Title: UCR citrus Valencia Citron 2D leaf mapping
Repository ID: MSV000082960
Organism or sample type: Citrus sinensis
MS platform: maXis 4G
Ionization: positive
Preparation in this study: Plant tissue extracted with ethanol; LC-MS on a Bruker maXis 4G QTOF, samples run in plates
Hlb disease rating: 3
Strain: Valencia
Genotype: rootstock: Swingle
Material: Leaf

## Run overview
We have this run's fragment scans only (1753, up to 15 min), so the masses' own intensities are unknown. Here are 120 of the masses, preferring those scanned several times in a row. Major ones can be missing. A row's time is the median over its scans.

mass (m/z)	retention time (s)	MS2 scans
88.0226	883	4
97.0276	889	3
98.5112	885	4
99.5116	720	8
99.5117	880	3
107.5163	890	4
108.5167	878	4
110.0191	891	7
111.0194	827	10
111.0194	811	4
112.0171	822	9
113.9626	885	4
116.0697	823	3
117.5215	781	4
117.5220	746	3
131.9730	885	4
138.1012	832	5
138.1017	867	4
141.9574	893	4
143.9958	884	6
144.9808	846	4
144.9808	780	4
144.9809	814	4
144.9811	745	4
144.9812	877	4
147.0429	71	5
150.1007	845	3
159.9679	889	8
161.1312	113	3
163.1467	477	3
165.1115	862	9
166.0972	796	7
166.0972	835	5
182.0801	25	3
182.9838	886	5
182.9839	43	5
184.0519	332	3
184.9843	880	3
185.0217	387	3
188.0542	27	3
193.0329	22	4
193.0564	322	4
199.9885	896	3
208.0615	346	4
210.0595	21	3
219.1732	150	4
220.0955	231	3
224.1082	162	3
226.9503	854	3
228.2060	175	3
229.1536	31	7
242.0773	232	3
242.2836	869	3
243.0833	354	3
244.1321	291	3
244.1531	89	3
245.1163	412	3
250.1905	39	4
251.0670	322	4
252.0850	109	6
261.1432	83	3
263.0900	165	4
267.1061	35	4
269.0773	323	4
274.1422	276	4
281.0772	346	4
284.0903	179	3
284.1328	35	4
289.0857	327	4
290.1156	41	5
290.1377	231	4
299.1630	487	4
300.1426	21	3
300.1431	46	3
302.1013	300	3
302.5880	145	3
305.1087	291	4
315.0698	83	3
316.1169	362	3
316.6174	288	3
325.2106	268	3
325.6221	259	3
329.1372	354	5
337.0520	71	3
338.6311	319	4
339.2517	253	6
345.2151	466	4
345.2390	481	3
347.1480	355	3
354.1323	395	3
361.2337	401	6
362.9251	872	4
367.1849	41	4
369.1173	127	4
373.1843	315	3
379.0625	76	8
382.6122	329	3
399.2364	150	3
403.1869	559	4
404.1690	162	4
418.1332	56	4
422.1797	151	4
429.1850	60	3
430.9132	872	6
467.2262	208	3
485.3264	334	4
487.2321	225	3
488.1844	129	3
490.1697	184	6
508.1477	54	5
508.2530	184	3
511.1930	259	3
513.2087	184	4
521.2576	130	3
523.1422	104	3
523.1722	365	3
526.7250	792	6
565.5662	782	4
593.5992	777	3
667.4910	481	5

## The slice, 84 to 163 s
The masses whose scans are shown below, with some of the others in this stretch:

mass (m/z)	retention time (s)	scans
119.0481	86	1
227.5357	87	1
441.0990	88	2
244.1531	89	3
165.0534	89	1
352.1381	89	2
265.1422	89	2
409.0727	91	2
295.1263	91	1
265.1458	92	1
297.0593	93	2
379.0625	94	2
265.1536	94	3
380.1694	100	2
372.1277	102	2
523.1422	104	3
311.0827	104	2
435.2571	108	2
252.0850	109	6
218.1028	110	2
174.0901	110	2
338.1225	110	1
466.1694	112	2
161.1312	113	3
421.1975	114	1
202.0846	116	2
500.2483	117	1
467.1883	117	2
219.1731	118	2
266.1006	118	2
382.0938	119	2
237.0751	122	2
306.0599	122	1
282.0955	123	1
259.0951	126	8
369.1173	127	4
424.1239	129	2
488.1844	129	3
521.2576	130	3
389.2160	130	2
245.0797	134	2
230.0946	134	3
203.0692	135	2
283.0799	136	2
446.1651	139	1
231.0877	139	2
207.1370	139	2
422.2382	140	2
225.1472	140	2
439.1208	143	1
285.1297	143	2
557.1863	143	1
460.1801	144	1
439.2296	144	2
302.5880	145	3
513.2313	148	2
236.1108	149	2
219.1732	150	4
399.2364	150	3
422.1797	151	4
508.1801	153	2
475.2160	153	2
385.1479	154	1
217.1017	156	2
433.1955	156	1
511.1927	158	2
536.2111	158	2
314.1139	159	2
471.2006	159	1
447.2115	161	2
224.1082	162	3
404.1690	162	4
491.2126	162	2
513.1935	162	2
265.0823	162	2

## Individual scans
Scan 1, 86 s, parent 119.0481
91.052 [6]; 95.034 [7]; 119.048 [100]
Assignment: Ion formula C8H7O+; adduct and structure open. A better scan would help confirm this.

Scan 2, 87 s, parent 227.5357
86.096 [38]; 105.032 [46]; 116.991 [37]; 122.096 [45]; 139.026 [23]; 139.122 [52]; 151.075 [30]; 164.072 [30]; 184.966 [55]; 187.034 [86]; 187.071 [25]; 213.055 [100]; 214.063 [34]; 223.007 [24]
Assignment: No confident formula. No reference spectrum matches.

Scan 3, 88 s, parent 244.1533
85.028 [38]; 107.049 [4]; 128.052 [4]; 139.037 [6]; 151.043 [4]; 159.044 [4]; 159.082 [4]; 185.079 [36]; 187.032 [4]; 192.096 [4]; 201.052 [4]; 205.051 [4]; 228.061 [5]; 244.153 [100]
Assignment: Ion formula C12H22NO4+; adduct and structure open. Likely class: Fatty Acyls.
Peaks: 244.153 = C12H22NO4+ (precursor); 185.079 = C9H13O4+ loss of C3H9N; 107.049 = C7H7O+; 85.028 = C4H5O2+

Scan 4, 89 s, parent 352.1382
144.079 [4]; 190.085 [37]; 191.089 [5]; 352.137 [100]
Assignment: C17H22NO7+; most likely C17H21NO7 as [M+H]+. No structure assigned. Likely class: Quinolines and derivatives.
Peaks: 352.137 = C17H22NO7+ (precursor); 190.085 = C11H12NO2+; 144.079 = C10H10N+
Candidates for C17H21NO7 [M+H]+, with the chance of each: 0.09 Cn1c(=O)cc(COC2OC(CO)C(O)C(O)C2O)c2ccccc21 (in silico); 0.08 Cn1c(COC2OC(CO)C(O)C(O)C2O)cc(=O)c2ccccc21 (in silico); 0.83 something else

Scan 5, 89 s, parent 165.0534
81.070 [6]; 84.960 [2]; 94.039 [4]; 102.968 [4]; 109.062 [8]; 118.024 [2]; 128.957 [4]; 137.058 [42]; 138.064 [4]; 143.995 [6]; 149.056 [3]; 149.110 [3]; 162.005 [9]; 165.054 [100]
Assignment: Ion formula C9H9O3+; adduct and structure open.
Peaks: 165.054 = C9H9O3+ (precursor); 137.058 = C8H9O2+ loss of CO; 81.070 = C6H9+ loss of C3O3

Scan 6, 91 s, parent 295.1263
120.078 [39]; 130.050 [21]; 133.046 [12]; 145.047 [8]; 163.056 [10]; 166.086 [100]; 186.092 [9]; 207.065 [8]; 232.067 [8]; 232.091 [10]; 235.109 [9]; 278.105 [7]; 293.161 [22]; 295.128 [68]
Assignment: [M+H]+ of C14H18N2O5; best candidate, uncertain: Glutamylphenylalanine, NC(CCC(=O)NC(Cc1ccccc1)C(=O)O)C(=O)O. Likely class: Carboxylic acids and derivatives.
Peaks: 295.128 = C14H19N2O5+ (precursor); 207.065 = C11H11O4+ loss of C3H8N2O; 186.092 = C12H12NO+; 166.086 = C9H12NO2+; 130.050 = C5H8NO3+
Candidates for C14H18N2O5 [M+H]+, with the chance of each: 0.61 Glutamylphenylalanine, NC(CCC(=O)NC(Cc1ccccc1)C(=O)O)C(=O)O; 0.39 something else

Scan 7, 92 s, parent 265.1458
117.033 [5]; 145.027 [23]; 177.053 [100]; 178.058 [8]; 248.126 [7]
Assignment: C15H21O4+; most likely C15H20O4 as [M+H]+. No structure assigned. Likely class: Cinnamic acids and derivatives.
Peaks: 177.053 = C10H9O3+ loss of C5H12O; 145.027 = C9H5O2+; 117.033 = C8H5O+
Candidates for C15H20O4 [M+H]+, with the chance of each: 0.09 CCC(C)COC(=O)C=Cc1ccc(O)c(OC)c1; 0.06 COc1cc(C=CC(=O)OCCC(C)C)ccc1O; 0.03 pentyl 3-(4-hydroxy-3-methoxyphenyl)prop-2-enoate, CCCCCOC(=O)C=Cc1ccc(O)c(OC)c1; 0.82 something else

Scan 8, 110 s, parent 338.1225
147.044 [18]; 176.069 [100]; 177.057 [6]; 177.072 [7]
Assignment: C16H20NO7+; most likely C16H19NO7 as [M+H]+. No structure assigned.
Peaks: 176.069 = C10H10NO2+; 147.044 = C9H7O2+
Candidates for C16H19NO7 [M+H]+, with the chance of each: 0.14 Cn1c(=O)cc(OC2OC(CO)C(O)C(O)C2O)c2ccccc21 (in silico); 0.86 something else

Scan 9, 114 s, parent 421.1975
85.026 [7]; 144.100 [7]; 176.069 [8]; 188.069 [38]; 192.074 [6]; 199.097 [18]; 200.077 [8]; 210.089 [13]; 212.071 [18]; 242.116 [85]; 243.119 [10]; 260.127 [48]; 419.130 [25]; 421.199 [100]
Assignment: Formula candidates: C21H29N2O7+, score 0.15. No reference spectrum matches.

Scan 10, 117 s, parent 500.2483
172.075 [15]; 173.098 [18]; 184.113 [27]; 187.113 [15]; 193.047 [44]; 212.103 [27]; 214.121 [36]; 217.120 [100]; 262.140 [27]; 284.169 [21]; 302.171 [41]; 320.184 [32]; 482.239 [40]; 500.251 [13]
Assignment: C24H38NO10+; most likely C24H37NO10 as [M+H]+. No structure assigned. A better scan would help confirm this.
Peaks: 500.251 = C24H38NO10+ (precursor); 482.239 = C24H36NO9+ loss of H2O; 320.184 = C18H26NO4+; 302.171 = C18H24NO3+; 284.169 = C11H26NO7+; 262.140 = C15H20NO3+; 217.120 = C14H17O2+; 214.121 = C14H16NO+; 193.047 = C10H9O4+; 172.075 = C11H10NO+

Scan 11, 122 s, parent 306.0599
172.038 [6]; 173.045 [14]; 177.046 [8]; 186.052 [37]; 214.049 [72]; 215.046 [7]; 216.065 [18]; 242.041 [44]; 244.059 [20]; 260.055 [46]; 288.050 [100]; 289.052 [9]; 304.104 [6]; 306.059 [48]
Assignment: C14H12NO7+; most likely C14H11NO7 as [M+H]+. No structure assigned.
Peaks: 306.059 = C14H12NO7+ (precursor); 288.050 = C14H10NO6+ loss of H2O; 260.055 = C13H10NO5+ loss of CH2O2; 244.059 = C13H10NO4+ loss of CH2O3; 216.065 = C12H10NO3+ loss of C2H2O4; 214.049 = C12H8NO3+ loss of C2H4O4; 186.052 = C11H8NO2+; 172.038 = C10H6NO2+
Candidates for C14H11NO7 [M+H]+, with the chance of each: 0.08 2-[(8-methoxy-2-oxochromen-3-yl)amino]but-2-enedioic acid, COc1cccc2cc(NC(=CC(=O)O)C(=O)O)c(=O)oc12; 0.03 2-[(6-methoxy-2-oxochromen-3-yl)amino]but-2-enedioic acid, COc1ccc2oc(=O)c(NC(=CC(=O)O)C(=O)O)cc2c1; 0.89 something else

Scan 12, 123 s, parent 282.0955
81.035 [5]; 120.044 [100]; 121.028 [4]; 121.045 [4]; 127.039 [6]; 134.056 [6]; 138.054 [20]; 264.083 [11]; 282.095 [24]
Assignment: Ion formula C13H16NO6+; adduct and structure open.
Peaks: 282.095 = C13H16NO6+ (precursor); 264.083 = C13H14NO5+ loss of H2O; 138.054 = C7H8NO2+; 127.039 = C6H7O3+; 121.028 = C7H5O2+; 120.044 = C7H6NO+

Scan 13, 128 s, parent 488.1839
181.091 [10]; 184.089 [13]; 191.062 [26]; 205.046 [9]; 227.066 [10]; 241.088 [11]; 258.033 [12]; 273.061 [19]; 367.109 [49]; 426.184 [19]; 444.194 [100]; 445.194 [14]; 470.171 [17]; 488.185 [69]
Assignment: Mass differences fit H2O to 470.171, CO2 to 444.194. Formula candidates: C24H30N3O6S+, score 0.14. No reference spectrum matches.

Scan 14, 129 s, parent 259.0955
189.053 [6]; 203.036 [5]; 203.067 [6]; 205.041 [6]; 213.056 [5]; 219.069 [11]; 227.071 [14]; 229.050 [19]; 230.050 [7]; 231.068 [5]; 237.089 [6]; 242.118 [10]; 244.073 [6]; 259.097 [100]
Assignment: Ion formula probably C15H15O4+.

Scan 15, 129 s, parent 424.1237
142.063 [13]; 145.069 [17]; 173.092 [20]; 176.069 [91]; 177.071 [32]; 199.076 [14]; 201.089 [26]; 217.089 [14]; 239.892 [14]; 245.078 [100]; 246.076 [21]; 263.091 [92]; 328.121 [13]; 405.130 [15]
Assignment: Ion formula probably C19H22NO10+.
Peaks: 263.091 = C14H15O5+; 246.076 = C13H12NO4+; 245.078 = C14H13O4+; 201.089 = C13H13O2+; 176.069 = C10H10NO2+; 142.063 = C10H8N+

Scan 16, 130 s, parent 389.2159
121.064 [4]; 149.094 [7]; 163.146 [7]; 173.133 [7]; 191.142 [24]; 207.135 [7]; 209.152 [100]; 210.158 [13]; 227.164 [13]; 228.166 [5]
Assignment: C19H33O8+; most likely C19H32O8 as [M+H]+. No structure assigned.
Peaks: 227.164 = C13H23O3+; 209.152 = C13H21O2+; 207.135 = C13H19O2+; 191.142 = C13H19O+; 163.146 = C12H19+; 149.094 = C10H13O+; 121.064 = C8H9O+

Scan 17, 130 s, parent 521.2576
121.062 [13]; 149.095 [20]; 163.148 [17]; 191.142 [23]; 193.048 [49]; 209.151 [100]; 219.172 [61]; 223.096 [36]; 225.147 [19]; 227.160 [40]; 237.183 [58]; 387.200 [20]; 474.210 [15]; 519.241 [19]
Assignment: C24H41O12+; most likely C24H40O12 as [M+H]+. No structure assigned. A better scan would help confirm this.
Peaks: 387.200 = C19H31O8+; 237.183 = C15H25O2+; 225.147 = C13H21O3+; 223.096 = C12H15O4+; 219.172 = C15H23O+; 209.151 = C13H21O2+; 193.048 = C10H9O4+; 191.142 = C13H19O+; 163.148 = C12H19+; 149.095 = C10H13O+

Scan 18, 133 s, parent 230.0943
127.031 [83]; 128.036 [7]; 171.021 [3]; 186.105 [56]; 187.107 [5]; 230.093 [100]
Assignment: Ion formula C9H16N3O2S+; adduct and structure open. Likely class: Carboxylic acids and derivatives.
Peaks: 230.093 = C9H16N3O2S+ (precursor); 186.105 = C8H16N3S+ loss of CO2; 171.021 = C6H7N2O2S+ loss of C3H9N; 127.031 = C5H7N2S+

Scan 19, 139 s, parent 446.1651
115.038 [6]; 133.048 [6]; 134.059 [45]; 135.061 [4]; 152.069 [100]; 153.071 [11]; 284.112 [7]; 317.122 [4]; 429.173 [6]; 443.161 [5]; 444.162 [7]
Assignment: C19H28NO11+; most likely C19H27NO11 as [M+H]+. No structure assigned.
Peaks: 317.122 = C14H21O8+; 284.112 = C13H18NO6+; 152.069 = C8H10NO2+; 134.059 = C8H8NO+; 133.048 = C5H9O4+; 115.038 = C5H7O3+
Candidates for C19H27NO11 [M+H]+, with the chance of each: 0.07 Lucuminamide, NC(=O)C(OC1OC(COC2OCC(O)C(O)C2O)C(O)C(O)C1O)c1ccccc1; 0.05 CNc1ccccc1C(=O)OC1OC(COC2OCC(O)C(O)C2O)C(O)C(O)C1O (in silico); 0.03 CNc1ccccc1C(=O)OC1OC(COC2OCC(O)(CO)C2O)C(O)C(O)C1O (in silico); 0.85 something else

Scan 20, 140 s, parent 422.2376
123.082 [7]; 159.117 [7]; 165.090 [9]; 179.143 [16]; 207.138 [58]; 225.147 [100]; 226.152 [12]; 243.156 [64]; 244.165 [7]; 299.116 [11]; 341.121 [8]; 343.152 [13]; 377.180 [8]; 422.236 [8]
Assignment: C19H36NO9+; most likely C19H32O9 as [M+NH4]+. No structure assigned.
Peaks: 422.236 = C19H36NO9+ (precursor); 377.180 = C17H29O9+ loss of C2H7N; 243.156 = C13H23O4+; 225.147 = C13H21O3+; 207.138 = C13H19O2+; 179.143 = C12H19O+; 165.090 = C10H13O2+; 159.117 = C12H15+

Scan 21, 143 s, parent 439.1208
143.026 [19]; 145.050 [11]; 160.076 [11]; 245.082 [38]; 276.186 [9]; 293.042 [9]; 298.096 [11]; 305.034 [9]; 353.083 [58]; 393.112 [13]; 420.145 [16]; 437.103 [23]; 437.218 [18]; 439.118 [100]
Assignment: Ion formula C18H24NaO11+; adduct and structure open. A better scan would help confirm this.

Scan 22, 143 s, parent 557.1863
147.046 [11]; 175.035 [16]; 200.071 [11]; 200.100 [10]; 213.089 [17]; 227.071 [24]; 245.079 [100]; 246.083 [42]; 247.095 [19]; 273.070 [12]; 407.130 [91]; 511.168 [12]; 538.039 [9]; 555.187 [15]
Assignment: C25H33O14+; most likely C25H32O14 as [M+H]+. No structure assigned. Likely class: Coumarins and derivatives. A better scan would help confirm this.
Peaks: 407.130 = C20H23O9+; 247.095 = C14H15O4+; 245.079 = C14H13O4+; 227.071 = C14H11O3+; 213.089 = C14H13O2+
Candidates for C25H32O14 [M+H]+, with the chance of each: 0.08 CC1(C)Oc2ccc3ccc(=O)oc3c2C(OC2OCC(O)C(O)C2O)C1OC1OC(CO)C(O)C(O)C1O (in silico); 0.06 CC1(C)Oc2ccc3ccc(=O)oc3c2C(O)C1OC1OC(COC2OCC(O)(CO)C2O)C(O)C(O)C1O; 0.04 CC(C)(OC1OC(COC2OCC(O)(CO)C2O)C(O)C(O)C1O)C1Oc2ccc3ccc(=O)oc3c2C1O; 0.82 something else

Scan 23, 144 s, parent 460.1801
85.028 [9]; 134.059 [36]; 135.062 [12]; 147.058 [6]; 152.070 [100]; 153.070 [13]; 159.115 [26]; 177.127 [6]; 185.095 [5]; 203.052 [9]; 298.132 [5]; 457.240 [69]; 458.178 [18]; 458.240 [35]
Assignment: Ion formula probably C20H30NO11+.
Peaks: 203.052 = C8H11O6+; 185.095 = C13H13O+; 177.127 = C12H17O+; 159.115 = C12H15+; 153.070 = C12H9+; 152.070 = C8H10NO2+; 134.059 = C8H8NO+; 85.028 = C4H5O2+

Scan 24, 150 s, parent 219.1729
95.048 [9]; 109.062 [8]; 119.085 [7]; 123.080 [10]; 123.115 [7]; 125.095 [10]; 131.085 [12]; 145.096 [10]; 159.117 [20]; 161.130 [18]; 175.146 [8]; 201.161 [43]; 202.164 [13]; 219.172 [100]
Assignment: Ion formula C15H23O+; adduct and structure open.
Peaks: 219.172 = C15H23O+ (precursor); 201.161 = C15H21+ loss of H2O; 175.146 = C13H19+ loss of C2H4O; 161.130 = C12H17+ loss of C3H6O; 159.117 = C12H15+ loss of C3H8O; 131.085 = C10H11+ loss of C5H12O; 125.095 = C8H13O+ loss of C7H10; 123.115 = C9H15+ loss of C6H8O; 123.080 = C8H11O+ loss of C7H12; 119.085 = C9H11+; 95.048 = C6H7O+

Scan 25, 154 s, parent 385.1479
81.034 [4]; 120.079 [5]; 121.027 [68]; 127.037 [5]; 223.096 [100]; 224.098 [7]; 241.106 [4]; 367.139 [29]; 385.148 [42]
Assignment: Ion formula C18H25O9+; adduct and structure open.
Peaks: 385.148 = C18H25O9+ (precursor); 367.139 = C18H23O8+ loss of H2O; 241.106 = C12H17O5+; 223.096 = C12H15O4+; 127.037 = C6H7O3+; 121.027 = C7H5O2+; 81.034 = C5H5O+

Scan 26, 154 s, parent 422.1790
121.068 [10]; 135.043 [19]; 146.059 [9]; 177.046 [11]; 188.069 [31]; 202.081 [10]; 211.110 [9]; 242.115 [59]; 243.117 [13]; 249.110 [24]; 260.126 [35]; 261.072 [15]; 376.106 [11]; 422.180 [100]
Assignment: C21H28NO8+; most likely C21H27NO8 as [M+H]+. No structure assigned. Likely class: Quinolines and derivatives. A better scan would help confirm this.
Peaks: 422.180 = C21H28NO8+ (precursor); 261.072 = C14H13O5+; 260.126 = C15H18NO3+; 249.110 = C14H17O4+; 242.115 = C15H16NO2+; 211.110 = C15H15O+; 188.069 = C11H10NO2+; 146.059 = C9H8NO+; 135.043 = C8H7O2+

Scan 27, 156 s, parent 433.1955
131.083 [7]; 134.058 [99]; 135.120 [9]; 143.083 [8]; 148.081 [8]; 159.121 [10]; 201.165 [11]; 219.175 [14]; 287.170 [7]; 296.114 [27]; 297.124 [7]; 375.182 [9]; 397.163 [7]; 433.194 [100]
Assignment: C22H29N2O7+; most likely C22H28N2O7 as [M+H]+. No structure assigned. Likely class: Benzene and substituted derivatives. A better scan would help confirm this.
Peaks: 433.194 = C22H29N2O7+ (precursor); 134.058 = C8H8NO+; 131.083 = C10H11+
Candidates for C22H28N2O7 [M+H]+, with the chance of each: 0.17 CNc1ccccc1C(=O)OCC1OC(Oc2ccc(CCN)cc2)C(O)C(O)C1O (in silico); 0.83 something else

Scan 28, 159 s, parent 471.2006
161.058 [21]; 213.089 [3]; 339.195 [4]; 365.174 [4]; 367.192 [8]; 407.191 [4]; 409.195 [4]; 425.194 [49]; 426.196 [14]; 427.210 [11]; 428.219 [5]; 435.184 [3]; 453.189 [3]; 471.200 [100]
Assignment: C26H30O8, [M+H]+: Limonin or an isomer (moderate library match). CC1(C)OC2CC(=O)OCC23C1CC(=O)C1(C)C3CCC2(C)C(c3ccoc3)OC(=O)C3OC321. Class: Lipids and lipid-like molecules / Prenol lipids.
Peaks: 471.200 = C26H31O8+ (precursor); 453.189 = C26H29O7+ loss of H2O; 427.210 = C25H31O6+ loss of CO2; 425.194 = C25H29O6+ loss of CH2O2; 409.195 = C25H29O5+ loss of CH2O3; 365.174 = C23H25O4+; 339.195 = C22H27O3+; 213.089 = C14H13O2+; 161.058 = C10H9O2+

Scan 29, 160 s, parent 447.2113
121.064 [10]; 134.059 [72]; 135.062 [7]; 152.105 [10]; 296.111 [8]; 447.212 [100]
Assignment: C23H31N2O7+; most likely C23H30N2O7 as [M+H]+. No structure assigned. Likely class: Benzene and substituted derivatives.
Peaks: 447.212 = C23H31N2O7+ (precursor); 296.111 = C14H18NO6+; 152.105 = C9H14NO+; 134.059 = C8H8NO+; 121.064 = C8H9O+
Candidates for C23H30N2O7 [M+H]+, with the chance of each: 0.18 CNCCc1ccc(OC2OC(COC(=O)c3ccccc3NC)C(O)C(O)C2O)cc1 (in silico); 0.82 something else

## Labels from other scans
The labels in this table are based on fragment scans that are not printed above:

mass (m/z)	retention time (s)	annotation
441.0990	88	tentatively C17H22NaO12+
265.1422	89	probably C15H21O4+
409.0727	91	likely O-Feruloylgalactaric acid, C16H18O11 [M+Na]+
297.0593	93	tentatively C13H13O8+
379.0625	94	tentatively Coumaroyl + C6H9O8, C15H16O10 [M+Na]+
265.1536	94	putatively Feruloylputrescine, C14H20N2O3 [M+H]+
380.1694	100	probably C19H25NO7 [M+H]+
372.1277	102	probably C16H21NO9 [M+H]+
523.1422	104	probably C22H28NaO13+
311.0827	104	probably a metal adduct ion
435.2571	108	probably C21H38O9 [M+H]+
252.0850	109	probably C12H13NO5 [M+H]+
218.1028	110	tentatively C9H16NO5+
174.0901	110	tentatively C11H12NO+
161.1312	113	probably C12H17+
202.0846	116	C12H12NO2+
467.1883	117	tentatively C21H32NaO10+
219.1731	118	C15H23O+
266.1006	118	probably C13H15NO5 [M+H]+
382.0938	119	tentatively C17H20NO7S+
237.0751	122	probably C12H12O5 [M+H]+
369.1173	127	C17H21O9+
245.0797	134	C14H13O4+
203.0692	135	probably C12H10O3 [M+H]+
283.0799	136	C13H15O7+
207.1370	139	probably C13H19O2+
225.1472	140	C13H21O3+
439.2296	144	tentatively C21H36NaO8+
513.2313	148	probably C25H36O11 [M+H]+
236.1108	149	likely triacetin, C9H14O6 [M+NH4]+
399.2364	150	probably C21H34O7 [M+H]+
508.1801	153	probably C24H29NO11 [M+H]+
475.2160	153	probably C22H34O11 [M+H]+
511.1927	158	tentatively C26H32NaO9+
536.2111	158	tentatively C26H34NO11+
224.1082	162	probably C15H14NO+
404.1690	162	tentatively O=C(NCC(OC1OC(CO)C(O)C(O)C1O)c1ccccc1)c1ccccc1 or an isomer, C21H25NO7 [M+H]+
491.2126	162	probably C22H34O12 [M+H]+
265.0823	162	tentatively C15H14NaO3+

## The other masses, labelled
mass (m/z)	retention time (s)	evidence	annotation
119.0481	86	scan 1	probably C8H7O+
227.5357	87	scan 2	unassigned
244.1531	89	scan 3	C12H22NO4+
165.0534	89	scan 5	C9H9O3+
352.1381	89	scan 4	probably C17H21NO7 [M+H]+
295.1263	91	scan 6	tentatively Glutamylphenylalanine, C14H18N2O5 [M+H]+
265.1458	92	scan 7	probably C15H20O4 [M+H]+
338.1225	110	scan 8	probably C16H19NO7 [M+H]+
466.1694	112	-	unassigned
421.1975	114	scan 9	unassigned
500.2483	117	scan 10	probably C24H37NO10 [M+H]+
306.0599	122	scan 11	probably C14H11NO7 [M+H]+
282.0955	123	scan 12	C13H16NO6+
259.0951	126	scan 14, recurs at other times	tentatively C15H15O4+ (perhaps background, or a peak's tail)
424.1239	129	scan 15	tentatively C19H22NO10+
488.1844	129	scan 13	unassigned
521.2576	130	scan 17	probably C24H40O12 [M+H]+
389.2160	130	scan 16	probably C19H32O8 [M+H]+
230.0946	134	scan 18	C9H16N3O2S+
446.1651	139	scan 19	probably C19H27NO11 [M+H]+
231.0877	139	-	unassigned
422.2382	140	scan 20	probably C19H32O9 [M+NH4]+
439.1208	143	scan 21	probably C18H24NaO11+
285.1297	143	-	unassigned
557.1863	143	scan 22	probably C25H32O14 [M+H]+
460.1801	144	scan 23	tentatively C20H30NO11+
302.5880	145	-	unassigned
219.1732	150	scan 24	C15H23O+
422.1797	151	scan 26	probably C21H27NO8 [M+H]+
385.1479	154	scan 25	C18H25O9+
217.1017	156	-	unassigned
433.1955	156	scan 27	probably C22H28N2O7 [M+H]+
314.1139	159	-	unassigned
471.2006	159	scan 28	tentatively Limonin or an isomer, C26H30O8 [M+H]+
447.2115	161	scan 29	probably C23H30N2O7 [M+H]+
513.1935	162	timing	probably [M+Na]+ of the molecule that gives 491.2126 (C22H34O12)

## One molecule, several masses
- At 162 s, 2 masses probably come from one molecule, C22H34O12: 491.2126 [M+H]+ and 513.1935 [M+Na]+.